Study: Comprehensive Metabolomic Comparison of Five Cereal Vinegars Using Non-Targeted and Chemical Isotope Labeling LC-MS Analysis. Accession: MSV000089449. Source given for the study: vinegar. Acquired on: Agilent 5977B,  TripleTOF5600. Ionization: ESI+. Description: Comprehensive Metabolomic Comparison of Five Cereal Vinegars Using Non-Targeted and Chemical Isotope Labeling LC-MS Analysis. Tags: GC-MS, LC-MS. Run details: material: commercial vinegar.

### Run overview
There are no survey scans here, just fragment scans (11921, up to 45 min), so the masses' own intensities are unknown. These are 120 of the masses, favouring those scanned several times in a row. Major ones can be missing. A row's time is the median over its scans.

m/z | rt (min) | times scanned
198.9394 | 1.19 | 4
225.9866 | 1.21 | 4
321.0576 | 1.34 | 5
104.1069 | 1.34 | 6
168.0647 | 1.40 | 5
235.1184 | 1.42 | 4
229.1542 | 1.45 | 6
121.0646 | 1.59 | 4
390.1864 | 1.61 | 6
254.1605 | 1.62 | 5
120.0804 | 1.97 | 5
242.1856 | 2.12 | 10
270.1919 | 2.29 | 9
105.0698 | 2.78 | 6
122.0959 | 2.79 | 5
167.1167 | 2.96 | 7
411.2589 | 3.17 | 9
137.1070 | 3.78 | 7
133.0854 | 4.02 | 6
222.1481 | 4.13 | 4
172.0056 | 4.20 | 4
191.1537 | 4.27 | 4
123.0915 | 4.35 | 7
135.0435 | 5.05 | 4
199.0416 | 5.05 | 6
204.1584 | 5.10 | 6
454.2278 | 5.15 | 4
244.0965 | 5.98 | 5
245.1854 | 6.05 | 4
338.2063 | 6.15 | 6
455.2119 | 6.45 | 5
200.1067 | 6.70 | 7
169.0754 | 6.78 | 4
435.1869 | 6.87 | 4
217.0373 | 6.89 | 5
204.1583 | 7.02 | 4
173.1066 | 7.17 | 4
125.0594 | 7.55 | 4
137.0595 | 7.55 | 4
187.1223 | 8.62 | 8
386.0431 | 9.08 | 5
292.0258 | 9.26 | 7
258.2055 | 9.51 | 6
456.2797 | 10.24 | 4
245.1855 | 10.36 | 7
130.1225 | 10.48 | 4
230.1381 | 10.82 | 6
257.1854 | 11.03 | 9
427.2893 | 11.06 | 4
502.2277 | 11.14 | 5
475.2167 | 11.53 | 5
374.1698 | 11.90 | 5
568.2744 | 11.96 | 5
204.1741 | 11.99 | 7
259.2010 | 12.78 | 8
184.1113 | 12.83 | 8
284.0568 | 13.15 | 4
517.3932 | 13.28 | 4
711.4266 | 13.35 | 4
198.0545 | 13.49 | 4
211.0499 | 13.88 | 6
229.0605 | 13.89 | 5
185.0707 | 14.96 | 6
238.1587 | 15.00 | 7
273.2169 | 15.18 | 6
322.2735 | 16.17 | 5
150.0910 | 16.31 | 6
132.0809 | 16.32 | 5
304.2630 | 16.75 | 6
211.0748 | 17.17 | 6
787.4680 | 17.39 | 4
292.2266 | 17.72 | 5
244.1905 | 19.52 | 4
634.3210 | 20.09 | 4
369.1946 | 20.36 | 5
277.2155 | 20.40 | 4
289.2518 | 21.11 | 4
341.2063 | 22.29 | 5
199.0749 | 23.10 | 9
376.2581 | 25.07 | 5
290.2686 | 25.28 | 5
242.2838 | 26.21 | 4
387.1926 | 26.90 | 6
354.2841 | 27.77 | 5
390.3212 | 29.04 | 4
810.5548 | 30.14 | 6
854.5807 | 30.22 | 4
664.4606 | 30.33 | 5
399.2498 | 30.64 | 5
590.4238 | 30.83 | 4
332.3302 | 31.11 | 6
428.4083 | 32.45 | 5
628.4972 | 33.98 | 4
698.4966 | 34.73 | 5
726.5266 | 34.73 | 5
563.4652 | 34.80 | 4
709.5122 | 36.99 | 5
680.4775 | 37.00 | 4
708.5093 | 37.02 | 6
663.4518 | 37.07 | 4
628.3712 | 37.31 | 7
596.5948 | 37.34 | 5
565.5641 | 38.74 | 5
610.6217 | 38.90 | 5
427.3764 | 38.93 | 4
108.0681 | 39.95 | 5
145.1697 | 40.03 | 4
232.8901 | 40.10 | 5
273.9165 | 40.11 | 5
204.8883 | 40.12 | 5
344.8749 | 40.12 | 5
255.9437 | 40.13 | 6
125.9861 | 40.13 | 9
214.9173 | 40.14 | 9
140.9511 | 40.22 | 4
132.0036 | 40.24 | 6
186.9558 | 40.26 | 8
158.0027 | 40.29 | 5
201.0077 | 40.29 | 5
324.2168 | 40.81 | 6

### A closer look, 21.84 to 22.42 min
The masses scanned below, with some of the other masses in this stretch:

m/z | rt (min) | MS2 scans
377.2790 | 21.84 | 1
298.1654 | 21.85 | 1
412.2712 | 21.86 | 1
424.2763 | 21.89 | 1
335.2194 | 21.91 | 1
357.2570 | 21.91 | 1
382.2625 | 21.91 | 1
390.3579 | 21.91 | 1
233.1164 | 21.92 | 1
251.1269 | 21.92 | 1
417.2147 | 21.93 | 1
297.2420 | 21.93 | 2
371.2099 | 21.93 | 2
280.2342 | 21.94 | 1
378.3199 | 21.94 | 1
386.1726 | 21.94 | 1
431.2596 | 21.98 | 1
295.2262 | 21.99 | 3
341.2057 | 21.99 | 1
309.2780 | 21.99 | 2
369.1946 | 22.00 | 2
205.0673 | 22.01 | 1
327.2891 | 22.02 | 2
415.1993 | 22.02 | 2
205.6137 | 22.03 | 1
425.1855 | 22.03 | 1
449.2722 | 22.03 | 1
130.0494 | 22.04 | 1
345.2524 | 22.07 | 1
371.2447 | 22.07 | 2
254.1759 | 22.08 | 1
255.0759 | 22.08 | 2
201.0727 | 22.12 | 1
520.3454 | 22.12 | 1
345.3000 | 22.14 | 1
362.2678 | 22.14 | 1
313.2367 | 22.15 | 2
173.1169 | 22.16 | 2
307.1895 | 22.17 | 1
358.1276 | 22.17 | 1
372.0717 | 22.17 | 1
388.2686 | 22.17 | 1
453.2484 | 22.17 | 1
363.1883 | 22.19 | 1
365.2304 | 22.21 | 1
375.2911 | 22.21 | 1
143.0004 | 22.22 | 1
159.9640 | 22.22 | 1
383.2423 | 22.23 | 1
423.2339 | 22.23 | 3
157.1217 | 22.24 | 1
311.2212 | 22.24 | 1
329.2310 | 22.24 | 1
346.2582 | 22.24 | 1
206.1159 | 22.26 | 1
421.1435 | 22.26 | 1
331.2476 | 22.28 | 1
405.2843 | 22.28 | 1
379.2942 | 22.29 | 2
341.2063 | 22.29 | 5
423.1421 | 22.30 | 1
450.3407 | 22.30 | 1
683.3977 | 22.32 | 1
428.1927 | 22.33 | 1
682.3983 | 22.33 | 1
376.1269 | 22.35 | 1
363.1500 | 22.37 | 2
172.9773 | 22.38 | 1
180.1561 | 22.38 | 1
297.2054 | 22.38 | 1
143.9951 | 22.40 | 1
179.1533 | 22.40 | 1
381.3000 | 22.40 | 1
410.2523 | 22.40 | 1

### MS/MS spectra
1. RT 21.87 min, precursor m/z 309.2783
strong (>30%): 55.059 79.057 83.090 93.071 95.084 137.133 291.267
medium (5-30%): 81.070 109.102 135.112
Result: Composition C20H37O2+; not identified further. Estimated probability 1.00.
Peak formulas, by exact mass: m/z 81.070 C6H9+; m/z 93.071 C7H9+; m/z 109.102 C8H13+; m/z 137.133 C10H17+; m/z 291.267 C20H35O+ (loss of H2O)

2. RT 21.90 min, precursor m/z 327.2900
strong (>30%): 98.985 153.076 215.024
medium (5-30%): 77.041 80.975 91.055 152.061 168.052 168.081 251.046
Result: Fragments with one fitting formula: 91.055 C7H7+. Commonly read as 91.055 (benzyl or tropylium), though other structures fit.

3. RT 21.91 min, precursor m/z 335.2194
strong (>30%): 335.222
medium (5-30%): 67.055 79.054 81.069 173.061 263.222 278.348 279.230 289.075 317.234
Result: Ion formula probably C20H31O4+.

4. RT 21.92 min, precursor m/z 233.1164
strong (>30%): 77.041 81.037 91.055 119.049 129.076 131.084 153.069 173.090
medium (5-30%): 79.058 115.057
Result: Composition C14H17O3+; not identified further. Much of the strong signal is not assigned to this ion.

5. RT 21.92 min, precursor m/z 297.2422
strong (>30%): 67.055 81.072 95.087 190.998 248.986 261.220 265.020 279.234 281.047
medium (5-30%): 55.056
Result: Ion formula probably C18H33O3+. Much of the strong signal is not assigned to this ion.

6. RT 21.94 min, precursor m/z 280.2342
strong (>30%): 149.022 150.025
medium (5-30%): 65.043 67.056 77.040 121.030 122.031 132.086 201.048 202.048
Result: Ion formula probably C18H31O2+. The selected precursor is its M+1 isotope peak.

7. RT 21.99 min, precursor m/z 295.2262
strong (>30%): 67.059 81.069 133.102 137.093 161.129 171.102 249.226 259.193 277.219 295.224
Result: Fragments with one fitting formula: 133.102 C10H13+.

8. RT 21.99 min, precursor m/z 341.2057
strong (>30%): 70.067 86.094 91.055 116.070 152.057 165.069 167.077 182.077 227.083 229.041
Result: Ion formula probably C17H29N2O5+. A better scan would help confirm this.

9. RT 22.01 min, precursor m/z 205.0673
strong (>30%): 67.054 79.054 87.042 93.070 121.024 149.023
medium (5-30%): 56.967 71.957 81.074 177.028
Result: Fragments with one fitting formula: 93.070 C7H9+, 79.054 C6H7+, 67.054 C5H7+.

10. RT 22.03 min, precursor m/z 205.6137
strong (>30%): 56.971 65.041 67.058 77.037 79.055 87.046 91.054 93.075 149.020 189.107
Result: Unassigned.

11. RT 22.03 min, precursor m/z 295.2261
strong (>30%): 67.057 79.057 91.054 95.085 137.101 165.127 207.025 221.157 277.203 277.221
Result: Composition C18H31O3+; not identified further. Much of the strong signal is not assigned to this ion.

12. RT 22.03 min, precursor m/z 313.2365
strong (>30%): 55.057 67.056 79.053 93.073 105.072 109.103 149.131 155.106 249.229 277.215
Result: Composition C18H33O4+; not identified further. Much of the strong signal is not assigned to this ion.

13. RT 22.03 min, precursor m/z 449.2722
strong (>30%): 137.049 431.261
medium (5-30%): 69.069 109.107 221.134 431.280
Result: Precursor loses H2O to 431.261. Fragments with one fitting formula: 69.069 C5H9+.

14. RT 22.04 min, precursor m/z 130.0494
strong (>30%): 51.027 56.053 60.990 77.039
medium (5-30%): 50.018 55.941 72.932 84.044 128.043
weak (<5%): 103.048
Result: Composition C5H8NO3+; not identified further. Much of the strong signal is not assigned to this ion.

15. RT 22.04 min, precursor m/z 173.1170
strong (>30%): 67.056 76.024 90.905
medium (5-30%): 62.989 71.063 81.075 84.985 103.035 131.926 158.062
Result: Ion formula probably C9H17O3+. A better scan would help confirm this. Much of the strong signal is not assigned to this ion.

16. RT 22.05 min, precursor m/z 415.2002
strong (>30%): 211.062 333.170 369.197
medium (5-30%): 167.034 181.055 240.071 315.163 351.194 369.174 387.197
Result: Formula candidates: C18H31N4O5S+ 0.18. Precursor loses CH2O2 to 369.197.

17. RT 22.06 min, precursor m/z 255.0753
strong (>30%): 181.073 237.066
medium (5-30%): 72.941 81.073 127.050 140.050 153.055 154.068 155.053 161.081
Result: C14H11N2O3+; most likely C14H10N2O3 as [M+H]+. No structure assigned.

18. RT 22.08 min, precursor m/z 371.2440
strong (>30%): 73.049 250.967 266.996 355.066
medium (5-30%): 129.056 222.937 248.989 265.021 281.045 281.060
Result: Reads as siloxane background ion. Estimated probability 0.95.

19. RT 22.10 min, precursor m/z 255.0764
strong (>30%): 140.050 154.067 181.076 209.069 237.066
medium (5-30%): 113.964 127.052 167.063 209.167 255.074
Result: C14H11N2O3+; most likely C14H10N2O3 as [M+H]+. No structure assigned. A better scan would help confirm this. Estimated probability 0.76.
Possible structures for C14H10N2O3 [M+H]+ (probability): 1-oxo-4-(1H-pyrrol-2-yl)-2H-isoquinoline-3-carboxylic acid, O=C(O)c1[nH]c(=O)c2ccccc2c1-c1ccc[nH]1, p=0.27; Penicinoline, O=C(O)c1c(-c2ccc[nH]2)[nH]c2ccccc2c1=O, p=0.07; none of these, p=0.66
Peak formulas, by exact mass: m/z 140.050 C10H6N+; m/z 181.076 C12H9N2+ (loss of C2H2O3); m/z 237.066 C14H9N2O2+ (loss of H2O); m/z 255.074 C14H11N2O3+ (precursor)

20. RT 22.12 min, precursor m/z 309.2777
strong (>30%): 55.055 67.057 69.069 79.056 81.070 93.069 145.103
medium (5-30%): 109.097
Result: C20H37O2+; most likely C20H36O2 as [M+H]+. No structure assigned. Estimated probability 0.94.
Peak formulas, by exact mass: m/z 55.055 C4H7+; m/z 69.069 C5H9+; m/z 81.070 C6H9+; m/z 93.069 C7H9+

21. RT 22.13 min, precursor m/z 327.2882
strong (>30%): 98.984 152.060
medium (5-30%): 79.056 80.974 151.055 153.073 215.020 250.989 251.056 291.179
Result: Ion formula probably C20H39O3+. This ion alone may not settle the call. Much of the strong signal is not assigned to this ion.

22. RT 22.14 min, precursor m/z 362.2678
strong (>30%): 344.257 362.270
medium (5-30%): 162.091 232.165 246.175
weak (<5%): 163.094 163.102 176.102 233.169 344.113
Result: Composition C22H36NO3+; not identified further. Estimated probability 0.94.
Peak formulas, by exact mass: m/z 162.091 C10H12NO+; m/z 344.257 C22H34NO2+ (loss of H2O); m/z 362.270 C22H36NO3+ (precursor)

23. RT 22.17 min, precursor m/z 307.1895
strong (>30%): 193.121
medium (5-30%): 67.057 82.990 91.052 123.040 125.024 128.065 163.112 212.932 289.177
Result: Ion formula probably C18H27O4+. A better scan would help confirm this.

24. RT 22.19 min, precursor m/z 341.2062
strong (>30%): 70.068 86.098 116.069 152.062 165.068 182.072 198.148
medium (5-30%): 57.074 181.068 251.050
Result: C17H29N2O5+; most likely C17H28N2O5 as [M+H]+. No structure assigned.

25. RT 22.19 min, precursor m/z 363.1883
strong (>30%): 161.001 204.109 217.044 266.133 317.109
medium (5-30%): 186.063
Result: Ion formula probably C17H28N2NaO5+. This ion alone may not settle the call.

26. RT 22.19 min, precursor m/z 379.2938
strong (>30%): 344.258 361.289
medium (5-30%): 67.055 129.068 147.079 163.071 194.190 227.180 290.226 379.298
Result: Ion formula probably C22H39N2O3+.

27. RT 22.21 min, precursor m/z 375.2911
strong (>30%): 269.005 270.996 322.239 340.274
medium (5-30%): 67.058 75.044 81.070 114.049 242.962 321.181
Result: Fragments with one fitting formula: 81.070 C6H9+, 75.044 C3H7O2+.

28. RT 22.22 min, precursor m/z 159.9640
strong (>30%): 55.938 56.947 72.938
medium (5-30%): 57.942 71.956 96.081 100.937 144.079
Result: Reads as inorganic or metal-containing ion. Estimated probability 0.80.

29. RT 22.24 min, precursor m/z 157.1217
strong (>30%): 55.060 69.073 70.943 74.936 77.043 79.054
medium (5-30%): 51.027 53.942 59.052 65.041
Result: Ion formula probably C9H17O2+. Much of the strong signal is not assigned to this ion.

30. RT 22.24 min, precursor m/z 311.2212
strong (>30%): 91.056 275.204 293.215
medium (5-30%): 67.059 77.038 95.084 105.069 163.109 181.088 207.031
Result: C18H31O4+; most likely C18H30O4 as [M+H]+. No structure assigned.

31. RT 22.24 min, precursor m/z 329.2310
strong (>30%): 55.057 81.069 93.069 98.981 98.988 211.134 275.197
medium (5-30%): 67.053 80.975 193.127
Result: Ion formula probably C18H33O5+. Much of the strong signal is not assigned to this ion.

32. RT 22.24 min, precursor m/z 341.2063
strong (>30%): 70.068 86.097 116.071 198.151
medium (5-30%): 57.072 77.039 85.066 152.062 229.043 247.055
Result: C17H29N2O5+; most likely C17H28N2O5 as [M+H]+. No structure assigned. A better scan would help confirm this. Estimated probability 0.74.
Peak formulas, by exact mass: m/z 77.039 C6H5+; m/z 86.097 C5H12N+; m/z 116.071 C5H10NO2+; m/z 152.062 C12H8+•

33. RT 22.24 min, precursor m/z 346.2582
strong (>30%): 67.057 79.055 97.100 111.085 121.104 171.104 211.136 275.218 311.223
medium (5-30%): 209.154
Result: Ion formula probably C18H36NO5+. Much of the strong signal is not assigned to this ion.

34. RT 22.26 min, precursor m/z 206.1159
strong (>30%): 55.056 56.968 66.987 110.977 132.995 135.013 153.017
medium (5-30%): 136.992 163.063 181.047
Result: Unassigned.

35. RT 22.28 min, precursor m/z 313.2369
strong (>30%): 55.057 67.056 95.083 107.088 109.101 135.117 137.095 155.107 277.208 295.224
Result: Composition C18H33O4+; not identified further. Much of the strong signal is not assigned to this ion.

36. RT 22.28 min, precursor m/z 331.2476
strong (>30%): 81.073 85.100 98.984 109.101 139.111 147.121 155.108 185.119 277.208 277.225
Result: Ion formula probably C18H35O5+. Much of the strong signal is not assigned to this ion.

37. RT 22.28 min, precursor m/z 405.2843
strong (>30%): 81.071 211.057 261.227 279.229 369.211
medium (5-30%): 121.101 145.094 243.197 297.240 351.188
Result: Fragments with one fitting formula: 81.071 C6H9+.

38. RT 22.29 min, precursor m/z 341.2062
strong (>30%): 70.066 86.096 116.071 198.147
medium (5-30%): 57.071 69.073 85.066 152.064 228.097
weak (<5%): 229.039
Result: C17H29N2O5+; most likely C17H28N2O5 as [M+H]+. No structure assigned. A better scan would help confirm this. Estimated probability 0.73.
Peak formulas, by exact mass: m/z 85.066 C5H9O+; m/z 86.096 C5H12N+; m/z 116.071 C5H10NO2+

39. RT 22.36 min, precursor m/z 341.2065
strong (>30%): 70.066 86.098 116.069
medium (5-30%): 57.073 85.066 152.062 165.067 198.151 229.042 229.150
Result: Ion formula probably C17H29N2O5+. A better scan would help confirm this.

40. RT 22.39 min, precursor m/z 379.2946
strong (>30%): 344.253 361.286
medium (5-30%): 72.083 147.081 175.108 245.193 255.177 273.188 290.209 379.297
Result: Ion formula probably C22H39N2O3+. A better scan would help confirm this. Estimated probability 0.77.
Peak formulas, by exact mass: m/z 147.081 C10H11O+; m/z 175.108 C7H15N2O3+; m/z 361.286 C22H37N2O2+ (loss of H2O); m/z 379.297 C22H39N2O3+ (precursor)

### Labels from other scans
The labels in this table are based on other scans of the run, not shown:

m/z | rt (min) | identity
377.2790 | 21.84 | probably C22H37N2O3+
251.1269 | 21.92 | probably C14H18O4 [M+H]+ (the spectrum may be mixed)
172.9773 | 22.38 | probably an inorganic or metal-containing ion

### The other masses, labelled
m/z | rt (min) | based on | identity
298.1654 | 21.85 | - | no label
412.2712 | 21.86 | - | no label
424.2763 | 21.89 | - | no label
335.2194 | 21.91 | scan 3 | tentatively C20H31O4+
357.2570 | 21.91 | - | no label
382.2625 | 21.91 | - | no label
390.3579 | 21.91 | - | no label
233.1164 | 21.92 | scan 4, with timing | probably [M+H-H2O]+ of the molecule that gives 251.1269 (C14H18O4)
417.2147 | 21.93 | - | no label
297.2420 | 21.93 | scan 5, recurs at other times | tentatively C18H33O3+ (the spectrum may be mixed) (perhaps background, or a peak's tail)
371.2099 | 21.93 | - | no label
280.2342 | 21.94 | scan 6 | perhaps an isotope peak of C18H31O2+
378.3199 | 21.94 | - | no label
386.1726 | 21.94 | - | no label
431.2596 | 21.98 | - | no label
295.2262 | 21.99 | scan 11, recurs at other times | probably C18H31O3+ (the spectrum may be mixed) (perhaps background, or a peak's tail)
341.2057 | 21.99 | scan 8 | tentatively C17H29N2O5+
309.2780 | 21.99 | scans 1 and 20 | probably C20H36O2 [M+H]+
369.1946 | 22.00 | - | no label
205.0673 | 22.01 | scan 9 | no label
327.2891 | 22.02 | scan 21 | tentatively C20H39O3+ (the spectrum may be mixed)
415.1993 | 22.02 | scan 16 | no label
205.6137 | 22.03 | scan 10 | no label
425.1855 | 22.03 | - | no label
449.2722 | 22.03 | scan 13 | no label
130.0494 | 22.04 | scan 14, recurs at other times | probably C5H8NO3+ (the spectrum may be mixed) (perhaps background, or a peak's tail)
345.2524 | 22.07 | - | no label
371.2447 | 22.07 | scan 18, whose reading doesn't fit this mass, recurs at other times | no label (perhaps background, or a peak's tail)
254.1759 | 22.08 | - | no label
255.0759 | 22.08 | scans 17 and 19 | probably C14H10N2O3 [M+H]+
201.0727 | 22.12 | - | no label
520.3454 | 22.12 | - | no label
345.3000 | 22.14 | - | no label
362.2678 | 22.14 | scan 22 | C22H36NO3+
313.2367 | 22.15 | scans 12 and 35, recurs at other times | probably C18H33O4+ (the spectrum may be mixed) (perhaps background, or a peak's tail)
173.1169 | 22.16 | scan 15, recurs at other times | tentatively C9H17O3+ (the spectrum may be mixed) (perhaps background, or a peak's tail)
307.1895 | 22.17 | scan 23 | tentatively C18H27O4+
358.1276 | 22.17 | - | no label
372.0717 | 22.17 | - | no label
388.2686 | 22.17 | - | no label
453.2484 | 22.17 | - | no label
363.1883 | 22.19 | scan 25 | tentatively C17H28N2NaO5+
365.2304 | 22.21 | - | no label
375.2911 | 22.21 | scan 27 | no label
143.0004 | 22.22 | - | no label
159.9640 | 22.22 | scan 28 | probably an inorganic or metal-containing ion
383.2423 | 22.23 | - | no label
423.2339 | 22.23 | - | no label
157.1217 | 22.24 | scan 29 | tentatively C9H17O2+ (the spectrum may be mixed)
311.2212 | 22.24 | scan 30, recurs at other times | probably C18H30O4 [M+H]+ (perhaps background, or a peak's tail)
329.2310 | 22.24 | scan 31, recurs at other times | tentatively C18H33O5+ (the spectrum may be mixed) (perhaps background, or a peak's tail)
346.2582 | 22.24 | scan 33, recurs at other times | tentatively C18H36NO5+ (the spectrum may be mixed) (perhaps background, or a peak's tail)
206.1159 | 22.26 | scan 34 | no label
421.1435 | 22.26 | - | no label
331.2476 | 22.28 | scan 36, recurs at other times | tentatively C18H35O5+ (the spectrum may be mixed) (perhaps background, or a peak's tail)
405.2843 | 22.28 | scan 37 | no label
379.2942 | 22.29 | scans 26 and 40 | tentatively C22H39N2O3+
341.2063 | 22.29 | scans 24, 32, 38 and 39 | probably C17H28N2O5 [M+H]+
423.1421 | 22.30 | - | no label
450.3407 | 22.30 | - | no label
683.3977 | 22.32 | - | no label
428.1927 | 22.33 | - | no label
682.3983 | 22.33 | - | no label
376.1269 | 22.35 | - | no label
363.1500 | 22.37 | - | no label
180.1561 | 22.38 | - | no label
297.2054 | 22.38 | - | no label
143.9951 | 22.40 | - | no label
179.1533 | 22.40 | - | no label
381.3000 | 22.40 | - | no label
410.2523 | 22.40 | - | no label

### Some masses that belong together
- At 21.92 min, 2 masses probably come from one molecule, C14H18O4: 251.1269 [M+H]+ and 233.1164 [M+H-H2O]+.